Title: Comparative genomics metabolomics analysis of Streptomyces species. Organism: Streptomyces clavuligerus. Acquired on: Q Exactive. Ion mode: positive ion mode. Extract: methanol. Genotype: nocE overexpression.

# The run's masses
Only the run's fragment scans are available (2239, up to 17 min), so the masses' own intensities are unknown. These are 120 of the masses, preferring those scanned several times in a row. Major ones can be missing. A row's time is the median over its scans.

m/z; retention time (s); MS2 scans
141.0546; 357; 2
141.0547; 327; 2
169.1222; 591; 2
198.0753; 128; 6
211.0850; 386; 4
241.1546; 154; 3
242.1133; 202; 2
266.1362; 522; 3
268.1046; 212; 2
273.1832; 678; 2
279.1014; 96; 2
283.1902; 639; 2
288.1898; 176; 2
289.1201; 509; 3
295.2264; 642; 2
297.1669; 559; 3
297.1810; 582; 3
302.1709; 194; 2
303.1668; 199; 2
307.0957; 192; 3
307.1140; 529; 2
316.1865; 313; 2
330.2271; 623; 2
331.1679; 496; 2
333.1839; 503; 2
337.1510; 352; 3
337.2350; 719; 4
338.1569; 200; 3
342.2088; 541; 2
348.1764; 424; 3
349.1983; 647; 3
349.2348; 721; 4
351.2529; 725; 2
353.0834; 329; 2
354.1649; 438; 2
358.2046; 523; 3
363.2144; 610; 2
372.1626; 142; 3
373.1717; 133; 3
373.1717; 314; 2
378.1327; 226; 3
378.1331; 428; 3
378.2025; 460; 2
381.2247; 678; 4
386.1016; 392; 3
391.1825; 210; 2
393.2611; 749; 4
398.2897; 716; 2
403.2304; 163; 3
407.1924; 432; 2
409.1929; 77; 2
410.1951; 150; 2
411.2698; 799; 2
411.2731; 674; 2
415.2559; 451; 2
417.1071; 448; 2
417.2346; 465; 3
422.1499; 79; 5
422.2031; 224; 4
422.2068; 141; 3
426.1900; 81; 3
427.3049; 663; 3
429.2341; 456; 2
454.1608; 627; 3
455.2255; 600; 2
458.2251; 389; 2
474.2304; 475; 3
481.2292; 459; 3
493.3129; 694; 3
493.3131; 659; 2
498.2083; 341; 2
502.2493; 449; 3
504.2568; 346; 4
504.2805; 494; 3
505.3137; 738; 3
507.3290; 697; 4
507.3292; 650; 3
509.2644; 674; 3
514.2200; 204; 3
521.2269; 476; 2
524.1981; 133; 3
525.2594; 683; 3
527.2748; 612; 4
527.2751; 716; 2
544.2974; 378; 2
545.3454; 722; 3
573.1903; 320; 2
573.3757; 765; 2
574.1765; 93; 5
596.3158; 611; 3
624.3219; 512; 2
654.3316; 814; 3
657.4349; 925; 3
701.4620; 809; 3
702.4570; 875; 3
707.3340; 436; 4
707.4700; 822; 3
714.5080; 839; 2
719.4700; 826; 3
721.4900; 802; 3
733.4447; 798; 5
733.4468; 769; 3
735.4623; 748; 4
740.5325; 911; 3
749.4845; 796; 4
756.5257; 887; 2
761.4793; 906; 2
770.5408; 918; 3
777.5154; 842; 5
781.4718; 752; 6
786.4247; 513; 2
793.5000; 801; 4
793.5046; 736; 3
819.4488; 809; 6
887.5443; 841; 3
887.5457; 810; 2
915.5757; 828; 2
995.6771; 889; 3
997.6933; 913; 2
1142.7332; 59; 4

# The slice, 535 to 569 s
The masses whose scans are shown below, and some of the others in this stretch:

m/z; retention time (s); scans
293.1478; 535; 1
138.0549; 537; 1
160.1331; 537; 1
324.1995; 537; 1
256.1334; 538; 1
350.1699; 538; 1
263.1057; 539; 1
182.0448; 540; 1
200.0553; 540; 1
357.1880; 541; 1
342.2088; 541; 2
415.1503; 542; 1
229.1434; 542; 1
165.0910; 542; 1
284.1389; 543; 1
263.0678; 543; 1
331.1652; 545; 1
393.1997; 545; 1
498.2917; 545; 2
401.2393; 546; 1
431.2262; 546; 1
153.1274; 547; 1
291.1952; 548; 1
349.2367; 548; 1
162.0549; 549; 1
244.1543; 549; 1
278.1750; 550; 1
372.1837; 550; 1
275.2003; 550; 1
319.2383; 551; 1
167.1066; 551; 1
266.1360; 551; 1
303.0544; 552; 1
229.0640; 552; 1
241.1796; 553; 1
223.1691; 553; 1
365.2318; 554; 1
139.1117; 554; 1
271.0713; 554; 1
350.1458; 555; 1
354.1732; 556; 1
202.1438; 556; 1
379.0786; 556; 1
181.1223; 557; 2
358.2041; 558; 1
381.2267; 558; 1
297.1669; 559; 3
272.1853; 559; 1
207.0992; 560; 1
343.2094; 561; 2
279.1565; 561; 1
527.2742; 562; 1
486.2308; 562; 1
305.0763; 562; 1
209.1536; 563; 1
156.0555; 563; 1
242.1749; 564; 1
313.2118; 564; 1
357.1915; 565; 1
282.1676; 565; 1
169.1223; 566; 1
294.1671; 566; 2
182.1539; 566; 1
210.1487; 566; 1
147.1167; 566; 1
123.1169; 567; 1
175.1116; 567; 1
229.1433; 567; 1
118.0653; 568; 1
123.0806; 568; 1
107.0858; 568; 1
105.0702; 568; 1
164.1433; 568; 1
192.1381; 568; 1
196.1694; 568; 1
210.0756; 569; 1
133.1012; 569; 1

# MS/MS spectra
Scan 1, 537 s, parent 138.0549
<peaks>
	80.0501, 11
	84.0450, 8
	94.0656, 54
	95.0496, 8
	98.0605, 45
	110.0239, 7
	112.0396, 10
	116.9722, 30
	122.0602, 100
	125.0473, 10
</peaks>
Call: The ion is C7H8NO2+. (p = 0.99).
Fragment ions:
  125.0473 C6H7NO2+•
  112.0396 C5H6NO2+ (loss of C2H2)
  110.0239 C5H4NO2+ (loss of C2H4)
  95.0496 C6H7O+ (loss of HNCO)
  94.0656 C6H8N+ (loss of CO2)
  84.0450 C4H6NO+ (loss of C3H2O)
  80.0501 C5H6N+ (loss of C2H2O2)

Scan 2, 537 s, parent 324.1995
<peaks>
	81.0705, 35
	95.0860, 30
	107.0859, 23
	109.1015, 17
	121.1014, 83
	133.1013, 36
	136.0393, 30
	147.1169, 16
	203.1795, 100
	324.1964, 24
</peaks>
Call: Candidate ion formulas, none certain: C18H30NO2S+, score 0.69. The first would be C18H29NO2S as [M+H]+. Under C18H30NO2S+: assigned ions: 203.1795 C15H23+, 147.1169 C11H15+, 136.0393 C7H6NO2+, 133.1013 C10H13+, 121.1014 C9H13+, 109.1015 C8H13+, 107.0859 C8H11+, 95.0860 C7H11+, 81.0705 C6H9+.

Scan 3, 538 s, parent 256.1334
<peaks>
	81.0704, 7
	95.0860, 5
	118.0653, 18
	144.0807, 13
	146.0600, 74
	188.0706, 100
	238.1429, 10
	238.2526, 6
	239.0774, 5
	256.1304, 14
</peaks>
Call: The ion is C16H18NO2+. (p = 0.99).
Fragment ions:
  188.0706 C11H10NO2+ (loss of C5H8)
  146.0600 C9H8NO+
  144.0807 C10H10N+
  118.0653 C8H8N+
  95.0860 C7H11+
  81.0704 C6H9+

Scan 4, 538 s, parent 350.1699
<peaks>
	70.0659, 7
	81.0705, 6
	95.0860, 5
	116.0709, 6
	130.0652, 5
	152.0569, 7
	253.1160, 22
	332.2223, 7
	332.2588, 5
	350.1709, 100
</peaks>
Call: By mass alone: 130.0652 C9H8N+, 116.0709 C5H10NO2+, 95.0860 C7H11+. Often a marker: 130.0652 (indole methylene); isomers are possible.

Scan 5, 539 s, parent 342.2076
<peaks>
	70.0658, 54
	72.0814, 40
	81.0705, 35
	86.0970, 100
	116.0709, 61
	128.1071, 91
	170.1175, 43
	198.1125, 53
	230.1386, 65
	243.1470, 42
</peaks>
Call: By mass alone: 170.1175 C9H16NO2+, 128.1071 C7H14NO+, 116.0709 C5H10NO2+, 86.0970 C5H12N+, 81.0705 C6H9+. Often a marker: 86.0970 (leucine or isoleucine immonium); isomers are possible.

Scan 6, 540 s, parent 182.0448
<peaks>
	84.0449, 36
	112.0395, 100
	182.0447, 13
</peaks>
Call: The ion is C8H8NO4+. (p = 1.00).
Fragment ions:
  182.0447 C8H8NO4+ (precursor)
  112.0395 C5H6NO2+ (loss of C3H2O2)
  84.0449 C4H6NO+ (loss of C4H2O3)

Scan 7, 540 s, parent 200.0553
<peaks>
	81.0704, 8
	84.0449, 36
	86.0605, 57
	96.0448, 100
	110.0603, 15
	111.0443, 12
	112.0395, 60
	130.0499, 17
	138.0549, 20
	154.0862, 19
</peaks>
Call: Tentatively Clavulanic acid, O=C(O)C1C(=CCO)OC2CC(=O)N21 or a related isomer (C8H9NO5, [M+H]+). (p = 0.66).
Structure candidates for C8H9NO5 [M+H]+, most likely first:
  Clavulanic acid, O=C(O)C1C(=CCO)OC2CC(=O)N21 (0.45)
  2-(prop-2-ynoylamino)pentanedioic acid, C#CC(=O)NC(CCC(=O)O)C(=O)O (0.25)
  not listed (0.30)
Fragment ions:
  138.0549 C7H8NO2+ (loss of CH2O3)
  130.0499 C5H8NO3+ (loss of C3H2O2)
  112.0395 C5H6NO2+ (loss of C3H4O3)
  111.0443 C6H7O2+ (loss of C2H3NO3)
  110.0603 C6H8NO+ (loss of C2H2O4)
  96.0448 C5H6NO+
  86.0605 C4H8NO+
  84.0449 C4H6NO+
  81.0704 C6H9+

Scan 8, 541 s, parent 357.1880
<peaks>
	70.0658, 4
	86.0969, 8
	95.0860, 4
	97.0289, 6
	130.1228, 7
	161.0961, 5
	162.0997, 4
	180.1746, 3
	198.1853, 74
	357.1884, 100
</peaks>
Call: By mass alone: 130.1228 C7H16NO+, 97.0289 C5H5O2+, 95.0860 C7H11+, 86.0969 C5H12N+.

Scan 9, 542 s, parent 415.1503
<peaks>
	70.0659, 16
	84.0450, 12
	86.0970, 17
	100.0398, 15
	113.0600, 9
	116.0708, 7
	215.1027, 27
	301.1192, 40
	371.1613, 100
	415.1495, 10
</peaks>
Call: Ion formula probably C21H23N2O7+. A better scan would help confirm this. (p = 0.87).
Fragment ions:
  415.1495 C21H23N2O7+ (precursor)
  371.1613 C20H23N2O5+ (loss of CO2)
  301.1192 C16H17N2O4+
  215.1027 C9H15N2O4+
  116.0708 C5H10NO2+
  113.0600 C6H9O2+
  100.0398 C4H6NO2+
  86.0970 C5H12N+
  84.0450 C4H6NO+
  70.0659 C4H8N+

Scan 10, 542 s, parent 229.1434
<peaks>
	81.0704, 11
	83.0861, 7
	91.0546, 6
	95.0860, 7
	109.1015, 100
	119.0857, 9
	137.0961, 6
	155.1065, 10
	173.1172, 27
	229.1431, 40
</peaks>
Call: Likely formula C12H20O4 ([M+H]+, ion C12H21O4+). (p = 0.92).
Fragment ions:
  229.1431 C12H21O4+ (precursor)
  173.1172 C9H17O3+ (loss of C3H4O)
  155.1065 C9H15O2+ (loss of C3H6O2)
  137.0961 C9H13O+ (loss of C3H8O3)
  119.0857 C9H11+
  109.1015 C8H13+
  95.0860 C7H11+
  91.0546 C7H7+
  83.0861 C6H11+
  81.0704 C6H9+

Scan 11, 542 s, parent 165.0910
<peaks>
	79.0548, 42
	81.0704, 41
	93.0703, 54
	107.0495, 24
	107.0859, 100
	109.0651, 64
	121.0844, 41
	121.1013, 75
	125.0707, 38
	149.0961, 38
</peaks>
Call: The ion is C10H13O2+. (p = 1.00).
Structure candidates for C10H12O2 [M+H]+, most likely first:
  Eugenol, C=CCc1ccc(O)c(OC)c1 (0.07)
  1-phenylethyl acetate, CC(=O)OC(C)c1ccccc1 (0.05)
  Benzyl propionate, CCC(=O)OCc1ccccc1 (0.03)
  not listed (0.85)
Fragment ions:
  121.1013 C9H13+ (loss of CO2)
  109.0651 C7H9O+ (loss of C3H4O)
  107.0859 C8H11+ (loss of C2H2O2)
  107.0495 C7H7O+ (loss of C3H6O)
  93.0703 C7H9+ (loss of C3H4O2)
  81.0704 C6H9+ (loss of C4H4O2)
  79.0548 C6H7+ (loss of C4H6O2)

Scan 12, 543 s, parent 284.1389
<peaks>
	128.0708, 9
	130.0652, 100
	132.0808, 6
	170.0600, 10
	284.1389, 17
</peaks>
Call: cyclo(L-Trp-L-Pro), C16H17N3O2, [M+H]+, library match (level 2). SMILES O=C1NC(Cc2c[nH]c3ccccc23)C(=O)N2CCCC12.
Fragment ions:
  284.1389 C16H18N3O2+ (precursor)
  170.0600 C11H8NO+
  132.0808 C9H10N+ from *Cc1c[nH]c2ccccc12
  130.0652 C9H8N+ indolylmethyl (quinolinium)

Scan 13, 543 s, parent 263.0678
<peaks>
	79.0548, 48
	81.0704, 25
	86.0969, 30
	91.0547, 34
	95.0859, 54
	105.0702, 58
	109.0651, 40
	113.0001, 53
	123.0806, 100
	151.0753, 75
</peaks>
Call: By mass alone: 123.0806 C8H11O+, 109.0651 C7H9O+, 105.0702 C8H9+, 95.0859 C7H11+, 91.0547 C7H7+, 81.0704 C6H9+, 79.0548 C6H7+. Often a marker: 91.0547 (benzyl or tropylium); isomers are possible.

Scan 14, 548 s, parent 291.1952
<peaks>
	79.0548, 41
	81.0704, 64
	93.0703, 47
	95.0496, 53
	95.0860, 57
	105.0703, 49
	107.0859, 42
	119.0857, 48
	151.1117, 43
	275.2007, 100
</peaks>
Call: By mass alone: 151.1117 C10H15O+, 119.0857 C9H11+, 107.0859 C8H11+, 105.0703 C8H9+, 95.0860 C7H11+, 95.0496 C6H7O+, 93.0703 C7H9+, 81.0704 C6H9+, 79.0548 C6H7+.

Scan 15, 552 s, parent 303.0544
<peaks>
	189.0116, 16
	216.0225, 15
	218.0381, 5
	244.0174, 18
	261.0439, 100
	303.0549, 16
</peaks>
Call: Likely formula C13H10N4O3S ([M+H]+, ion C13H11N4O3S+). (p = 0.81).
Fragment ions:
  303.0549 C13H11N4O3S+ (precursor)
  261.0439 C11H9N4O2S+ (loss of C2H2O)
  244.0174 C11H6N3O2S+ (loss of C2H5NO)
  218.0381 C10H8N3OS+ (loss of C3H3NO2)
  216.0225 C10H6N3OS+ (loss of C3H5NO2)
  189.0116 C9H5N2OS+

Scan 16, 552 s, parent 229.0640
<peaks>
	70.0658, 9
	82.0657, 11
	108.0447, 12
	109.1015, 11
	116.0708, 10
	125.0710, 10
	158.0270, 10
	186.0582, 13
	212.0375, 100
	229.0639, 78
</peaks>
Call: The ion is C9H13N2O3S+. (p = 0.99). Class: Carboxylic acids and derivatives.
Fragment ions:
  229.0639 C9H13N2O3S+ (precursor)
  212.0375 C9H10NO3S+ (loss of NH3)
  186.0582 C8H12NO2S+ (loss of HNCO)
  158.0270 C6H8NO2S+ (loss of C3H5NO)
  125.0710 C6H9N2O+
  116.0708 C5H10NO2+
  109.1015 C8H13+
  108.0447 C6H6NO+
  82.0657 C5H8N+
  70.0658 C4H8N+

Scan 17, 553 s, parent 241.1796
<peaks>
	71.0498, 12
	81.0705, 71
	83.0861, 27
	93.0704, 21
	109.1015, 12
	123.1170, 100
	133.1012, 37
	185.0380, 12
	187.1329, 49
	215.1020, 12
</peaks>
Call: The ion is C14H25O3+. (p = 0.98).
Fragment ions:
  187.1329 C10H19O3+ (loss of C4H6)
  123.1170 C9H15+
  109.1015 C8H13+
  93.0704 C7H9+
  83.0861 C6H11+
  81.0705 C6H9+
  71.0498 C4H7O+

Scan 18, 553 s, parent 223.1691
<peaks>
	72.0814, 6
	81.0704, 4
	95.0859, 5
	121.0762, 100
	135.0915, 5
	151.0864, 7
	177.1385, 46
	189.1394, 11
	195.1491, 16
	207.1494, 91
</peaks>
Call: The ion is C14H23O2+. A better scan would help confirm this. Much of the strong signal is not assigned to this ion.

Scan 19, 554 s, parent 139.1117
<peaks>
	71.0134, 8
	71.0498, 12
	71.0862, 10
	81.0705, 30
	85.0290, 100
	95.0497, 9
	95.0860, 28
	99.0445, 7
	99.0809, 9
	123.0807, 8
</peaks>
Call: The ion is C9H15O+. Much of the strong signal is not assigned to this ion.

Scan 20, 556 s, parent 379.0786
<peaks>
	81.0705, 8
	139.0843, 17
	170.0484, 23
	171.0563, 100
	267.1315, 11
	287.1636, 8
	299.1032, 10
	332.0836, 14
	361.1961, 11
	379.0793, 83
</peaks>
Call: Unknown.

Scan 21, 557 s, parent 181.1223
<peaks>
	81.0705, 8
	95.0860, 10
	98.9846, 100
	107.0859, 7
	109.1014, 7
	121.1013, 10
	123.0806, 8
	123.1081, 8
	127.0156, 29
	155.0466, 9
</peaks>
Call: Ion formula probably C11H17O2+. Much of the strong signal is not assigned to this ion.

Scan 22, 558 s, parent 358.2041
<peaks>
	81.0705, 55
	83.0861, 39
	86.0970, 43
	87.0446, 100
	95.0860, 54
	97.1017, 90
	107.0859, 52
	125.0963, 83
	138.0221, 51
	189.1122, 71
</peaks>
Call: Candidate ion formulas, none certain: C18H32NO4S+, score 0.76. The first would be C18H31NO4S as [M+H]+. Under C18H32NO4S+: assigned ions: 189.1122 C9H17O4+, 138.0221 C3H8NO3S+, 125.0963 C8H13O+, 107.0859 C8H11+, 97.1017 C7H13+, 95.0860 C7H11+, 87.0446 C4H7O2+, 86.0970 C5H12N+, 83.0861 C6H11+, 81.0705 C6H9+.

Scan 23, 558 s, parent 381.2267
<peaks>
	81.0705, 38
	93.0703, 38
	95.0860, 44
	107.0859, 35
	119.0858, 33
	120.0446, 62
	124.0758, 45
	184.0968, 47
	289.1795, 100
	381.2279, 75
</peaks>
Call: Ion formula probably C21H33O6+. A better scan would help confirm this. (p = 0.67).
Fragment ions:
  381.2279 C21H33O6+ (precursor)
  289.1795 C18H25O3+ (loss of C3H8O3)
  119.0858 C9H11+
  107.0859 C8H11+
  95.0860 C7H11+
  93.0703 C7H9+
  81.0705 C6H9+

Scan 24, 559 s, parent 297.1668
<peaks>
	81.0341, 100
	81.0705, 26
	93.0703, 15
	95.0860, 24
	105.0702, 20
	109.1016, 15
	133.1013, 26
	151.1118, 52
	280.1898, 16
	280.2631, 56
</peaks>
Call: By mass alone: 133.1013 C10H13+, 109.1016 C8H13+, 105.0702 C8H9+, 95.0860 C7H11+, 93.0703 C7H9+, 81.0705 C6H9+, 81.0341 C5H5O+.

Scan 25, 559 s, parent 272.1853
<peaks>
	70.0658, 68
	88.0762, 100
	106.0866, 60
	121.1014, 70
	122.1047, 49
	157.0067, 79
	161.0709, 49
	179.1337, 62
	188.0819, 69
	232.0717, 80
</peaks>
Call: Ion formula probably C14H26NO4+. (p = 0.82).
Fragment ions:
  121.1014 C9H13+
  106.0866 C4H12NO2+
  88.0762 C4H10NO+
  70.0658 C4H8N+

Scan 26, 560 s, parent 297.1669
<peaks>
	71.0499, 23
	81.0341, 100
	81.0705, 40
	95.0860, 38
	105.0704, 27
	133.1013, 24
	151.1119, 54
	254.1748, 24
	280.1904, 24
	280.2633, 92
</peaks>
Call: By mass alone: 133.1013 C10H13+, 105.0704 C8H9+, 95.0860 C7H11+.

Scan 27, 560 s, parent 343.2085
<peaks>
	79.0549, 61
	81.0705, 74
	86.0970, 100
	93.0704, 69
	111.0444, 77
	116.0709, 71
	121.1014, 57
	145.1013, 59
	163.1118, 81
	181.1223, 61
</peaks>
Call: Ion formula probably C14H27N6O4+. This spectrum alone may not be enough to confirm it. (p = 0.63).
Structure candidates for C14H26N6O4 [M+H]+, most likely first:
  alanylprolylarginine, CC(N)C(=O)N1CCCC1C(=O)NC(CCCN=C(N)N)C(=O)O (0.30)
  not listed (0.70)
Fragment ions:
  121.1014 C9H13+
  116.0709 C5H10NO2+
  111.0444 C6H7O2+
  93.0704 C7H9+
  86.0970 C5H12N+
  81.0705 C6H9+
  79.0549 C6H7+

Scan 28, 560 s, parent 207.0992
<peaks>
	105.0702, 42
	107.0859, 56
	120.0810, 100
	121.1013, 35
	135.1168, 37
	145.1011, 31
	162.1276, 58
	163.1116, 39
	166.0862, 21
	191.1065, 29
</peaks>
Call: By mass alone: 135.1168 C10H15+, 121.1013 C9H13+, 107.0859 C8H11+.

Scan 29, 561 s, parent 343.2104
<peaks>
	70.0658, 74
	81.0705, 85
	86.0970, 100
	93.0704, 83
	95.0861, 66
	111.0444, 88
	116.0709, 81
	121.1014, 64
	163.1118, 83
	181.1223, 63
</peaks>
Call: By mass alone: 163.1118 C11H15O+, 121.1014 C9H13+, 116.0709 C5H10NO2+, 111.0444 C6H7O2+, 95.0861 C7H11+, 93.0704 C7H9+, 86.0970 C5H12N+, 81.0705 C6H9+. Often a marker: 86.0970 (leucine or isoleucine immonium); isomers are possible.

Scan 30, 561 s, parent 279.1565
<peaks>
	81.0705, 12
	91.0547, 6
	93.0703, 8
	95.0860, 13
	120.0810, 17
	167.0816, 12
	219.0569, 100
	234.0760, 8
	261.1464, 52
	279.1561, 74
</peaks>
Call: Losses from the precursor: H2O to 261.1464. By mass alone: 120.0810 C8H10N+, 95.0860 C7H11+, 93.0703 C7H9+, 81.0705 C6H9+. Often a marker: 120.0810 (phenylalanine immonium); isomers are possible.

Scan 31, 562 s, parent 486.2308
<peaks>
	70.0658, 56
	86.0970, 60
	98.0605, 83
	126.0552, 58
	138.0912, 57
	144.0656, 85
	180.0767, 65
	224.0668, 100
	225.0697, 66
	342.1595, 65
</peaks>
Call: By mass alone: 144.0656 C6H10NO3+, 138.0912 C8H12NO+, 126.0552 C6H8NO2+, 98.0605 C5H8NO+, 86.0970 C5H12N+. Often a marker: 86.0970 (leucine or isoleucine immonium); isomers are possible.

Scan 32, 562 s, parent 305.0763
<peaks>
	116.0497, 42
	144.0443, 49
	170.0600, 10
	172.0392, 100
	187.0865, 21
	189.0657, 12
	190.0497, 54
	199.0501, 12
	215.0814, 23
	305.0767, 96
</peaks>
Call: Tentatively 2-(2-oxo-1,2-dihydroquinoline-4-carboxamido)succinic acid, O=C(O)CC(NC(=O)c1cc(O)nc2ccccc12)C(=O)O or a related isomer (C14H12N2O6, [M+H]+). (p = 0.50).
Structure candidates for C14H12N2O6 [M+H]+, most likely first:
  2-(2-oxo-1,2-dihydroquinoline-4-carboxamido)succinic acid, O=C(O)CC(NC(=O)c1cc(O)nc2ccccc12)C(=O)O (0.30)
  not listed (0.70)
Fragment ions:
  305.0767 C14H13N2O6+ (precursor)
  215.0814 C12H11N2O2+ (loss of C2H2O4)
  199.0501 C11H7N2O2+
  190.0497 C10H8NO3+
  189.0657 C10H9N2O2+
  187.0865 C11H11N2O+
  172.0392 C10H6NO2+
  170.0600 C11H8NO+
  144.0443 C9H6NO+
  116.0497 C8H6N+

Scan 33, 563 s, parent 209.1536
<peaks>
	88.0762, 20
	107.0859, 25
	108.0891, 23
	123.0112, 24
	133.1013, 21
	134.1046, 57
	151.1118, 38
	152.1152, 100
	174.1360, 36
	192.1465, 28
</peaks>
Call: Likely formula C13H20O2 ([M+H]+, ion C13H21O2+). Much of the strong signal is not assigned to this ion.

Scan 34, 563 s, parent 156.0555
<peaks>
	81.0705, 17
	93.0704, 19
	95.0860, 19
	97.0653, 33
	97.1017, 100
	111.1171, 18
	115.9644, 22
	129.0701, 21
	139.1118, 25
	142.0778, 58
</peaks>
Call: By mass alone: 93.0704 C7H9+.

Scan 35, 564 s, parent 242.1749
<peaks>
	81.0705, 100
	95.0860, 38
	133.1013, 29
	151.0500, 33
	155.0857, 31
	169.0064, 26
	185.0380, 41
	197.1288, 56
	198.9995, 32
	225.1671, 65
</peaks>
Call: Ion formula probably C13H24NO3+. (p = 0.86).
Fragment ions:
  133.1013 C10H13+
  95.0860 C7H11+
  81.0705 C6H9+

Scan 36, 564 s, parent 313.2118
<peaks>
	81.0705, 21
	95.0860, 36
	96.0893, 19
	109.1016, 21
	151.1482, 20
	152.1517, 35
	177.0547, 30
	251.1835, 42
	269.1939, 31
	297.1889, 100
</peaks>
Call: The ion is C16H29N2O4+. A better scan would help confirm this.

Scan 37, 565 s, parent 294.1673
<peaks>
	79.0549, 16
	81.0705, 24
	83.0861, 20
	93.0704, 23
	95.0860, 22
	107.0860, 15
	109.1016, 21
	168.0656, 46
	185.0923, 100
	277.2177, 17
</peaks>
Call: Ion formula probably C14H25NNaO4+. This ion alone may not settle the call. (p = 0.67).
Fragment ions:
  168.0656 C8H10NO3+
  109.1016 C8H13+
  107.0860 C8H11+
  95.0860 C7H11+
  93.0704 C7H9+
  83.0861 C6H11+
  81.0705 C6H9+
  79.0549 C6H7+

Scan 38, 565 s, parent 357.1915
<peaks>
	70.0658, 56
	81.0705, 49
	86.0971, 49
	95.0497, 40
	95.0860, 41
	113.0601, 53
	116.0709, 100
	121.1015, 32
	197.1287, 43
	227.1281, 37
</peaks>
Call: By mass alone: 121.1015 C9H13+, 116.0709 C5H10NO2+, 113.0601 C6H9O2+, 95.0860 C7H11+, 95.0497 C6H7O+, 86.0971 C5H12N+. Often a marker: 86.0971 (leucine or isoleucine immonium); isomers are possible.

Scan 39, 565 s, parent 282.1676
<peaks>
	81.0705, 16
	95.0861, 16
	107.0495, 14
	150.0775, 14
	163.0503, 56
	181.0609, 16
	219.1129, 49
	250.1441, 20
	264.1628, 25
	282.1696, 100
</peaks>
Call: Ion formula probably C13H25NNaO4+. This ion alone may not settle the call.

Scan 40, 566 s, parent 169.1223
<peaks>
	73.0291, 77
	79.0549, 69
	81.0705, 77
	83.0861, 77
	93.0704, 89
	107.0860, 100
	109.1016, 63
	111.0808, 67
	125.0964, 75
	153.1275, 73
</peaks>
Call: Losses from the precursor: C2H4O2 to 109.1016. By mass alone: 153.1275 C10H17O+, 125.0964 C8H13O+, 111.0808 C7H11O+, 109.1016 C8H13+, 107.0860 C8H11+, 93.0704 C7H9+, 83.0861 C6H11+.

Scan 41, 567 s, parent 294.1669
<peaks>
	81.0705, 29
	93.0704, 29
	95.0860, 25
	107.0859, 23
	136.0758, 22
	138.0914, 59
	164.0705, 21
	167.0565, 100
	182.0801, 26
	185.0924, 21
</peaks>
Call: By mass alone: 167.0565 C6H7N4O2+, 138.0914 C8H12NO+, 107.0859 C8H11+, 95.0860 C7H11+, 93.0704 C7H9+, 81.0705 C6H9+.

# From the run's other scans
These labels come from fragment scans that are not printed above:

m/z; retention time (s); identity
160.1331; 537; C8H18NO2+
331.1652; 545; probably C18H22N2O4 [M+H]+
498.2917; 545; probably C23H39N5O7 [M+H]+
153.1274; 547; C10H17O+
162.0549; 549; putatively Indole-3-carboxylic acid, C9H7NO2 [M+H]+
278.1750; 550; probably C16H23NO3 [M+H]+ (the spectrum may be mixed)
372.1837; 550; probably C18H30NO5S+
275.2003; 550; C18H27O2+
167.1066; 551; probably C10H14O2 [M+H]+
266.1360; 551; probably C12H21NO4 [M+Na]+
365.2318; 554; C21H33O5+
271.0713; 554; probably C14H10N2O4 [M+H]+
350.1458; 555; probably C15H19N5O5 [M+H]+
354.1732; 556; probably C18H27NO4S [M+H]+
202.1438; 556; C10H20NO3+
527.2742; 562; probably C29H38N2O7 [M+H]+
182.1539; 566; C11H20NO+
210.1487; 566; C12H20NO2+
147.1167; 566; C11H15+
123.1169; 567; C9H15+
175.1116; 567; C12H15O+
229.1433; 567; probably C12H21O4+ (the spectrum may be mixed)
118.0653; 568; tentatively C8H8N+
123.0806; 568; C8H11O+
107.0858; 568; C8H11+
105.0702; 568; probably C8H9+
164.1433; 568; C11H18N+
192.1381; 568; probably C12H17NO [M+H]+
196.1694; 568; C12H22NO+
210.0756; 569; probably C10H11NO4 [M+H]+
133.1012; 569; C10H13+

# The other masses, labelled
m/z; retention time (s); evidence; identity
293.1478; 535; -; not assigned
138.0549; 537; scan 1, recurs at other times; C7H8NO2+ (perhaps background, or a peak's tail)
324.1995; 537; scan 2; not assigned
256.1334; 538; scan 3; C16H18NO2+
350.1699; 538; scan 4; not assigned
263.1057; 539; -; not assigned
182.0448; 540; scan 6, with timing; probably [M+H-H2O]+ of the molecule that gives 200.0553 (tentatively Clavulanic acid or an isomer)
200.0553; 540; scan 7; tentatively Clavulanic acid or an isomer, C8H9NO5 [M+H]+
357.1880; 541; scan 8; not assigned
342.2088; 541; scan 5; not assigned
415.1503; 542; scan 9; tentatively C21H23N2O7+
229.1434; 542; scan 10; probably C12H20O4 [M+H]+
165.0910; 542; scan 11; C10H13O2+
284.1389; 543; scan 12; putatively cyclo(L-Trp-L-Pro), C16H17N3O2 [M+H]+
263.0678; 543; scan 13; not assigned
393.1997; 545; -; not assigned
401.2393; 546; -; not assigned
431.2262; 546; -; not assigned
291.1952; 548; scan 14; not assigned
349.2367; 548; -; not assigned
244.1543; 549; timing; probably [M+H]+ of the molecule that gives 266.1360 (C12H21NO4)
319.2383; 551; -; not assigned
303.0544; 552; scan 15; probably C13H10N4O3S [M+H]+
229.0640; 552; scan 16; C9H13N2O3S+
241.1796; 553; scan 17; C14H25O3+
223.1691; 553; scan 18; probably C14H23O2+ (the spectrum may be mixed)
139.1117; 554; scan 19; probably C9H15O+ (the spectrum may be mixed)
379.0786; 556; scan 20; not assigned
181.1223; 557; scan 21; tentatively C11H17O2+ (the spectrum may be mixed)
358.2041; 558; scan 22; not assigned
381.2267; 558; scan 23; tentatively C21H33O6+
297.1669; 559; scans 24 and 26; not assigned
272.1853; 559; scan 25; tentatively C14H26NO4+
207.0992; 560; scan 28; not assigned
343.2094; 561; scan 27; tentatively C14H27N6O4+
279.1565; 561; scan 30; not assigned
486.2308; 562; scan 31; not assigned
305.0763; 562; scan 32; tentatively 2-(2-oxo-1,2-dihydroquinoline-4-carboxamido)succinic acid or an isomer, C14H12N2O6 [M+H]+
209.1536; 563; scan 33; probably C13H20O2 [M+H]+ (the spectrum may be mixed)
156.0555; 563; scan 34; not assigned
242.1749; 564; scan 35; tentatively C13H24NO3+
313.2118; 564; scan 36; probably C16H29N2O4+
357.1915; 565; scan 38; not assigned
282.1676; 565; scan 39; tentatively C13H25NNaO4+
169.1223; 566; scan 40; not assigned
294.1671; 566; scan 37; tentatively C14H25NNaO4+

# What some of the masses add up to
- At 540 s, 2 masses probably come from one molecule, tentatively Clavulanic acid or an isomer (C8H9NO5): 200.0553 [M+H]+ and 182.0448 [M+H-H2O]+.
- At 551 s, 2 masses probably come from one molecule, C12H21NO4: 266.1360 [M+Na]+ and 244.1543 [M+H]+.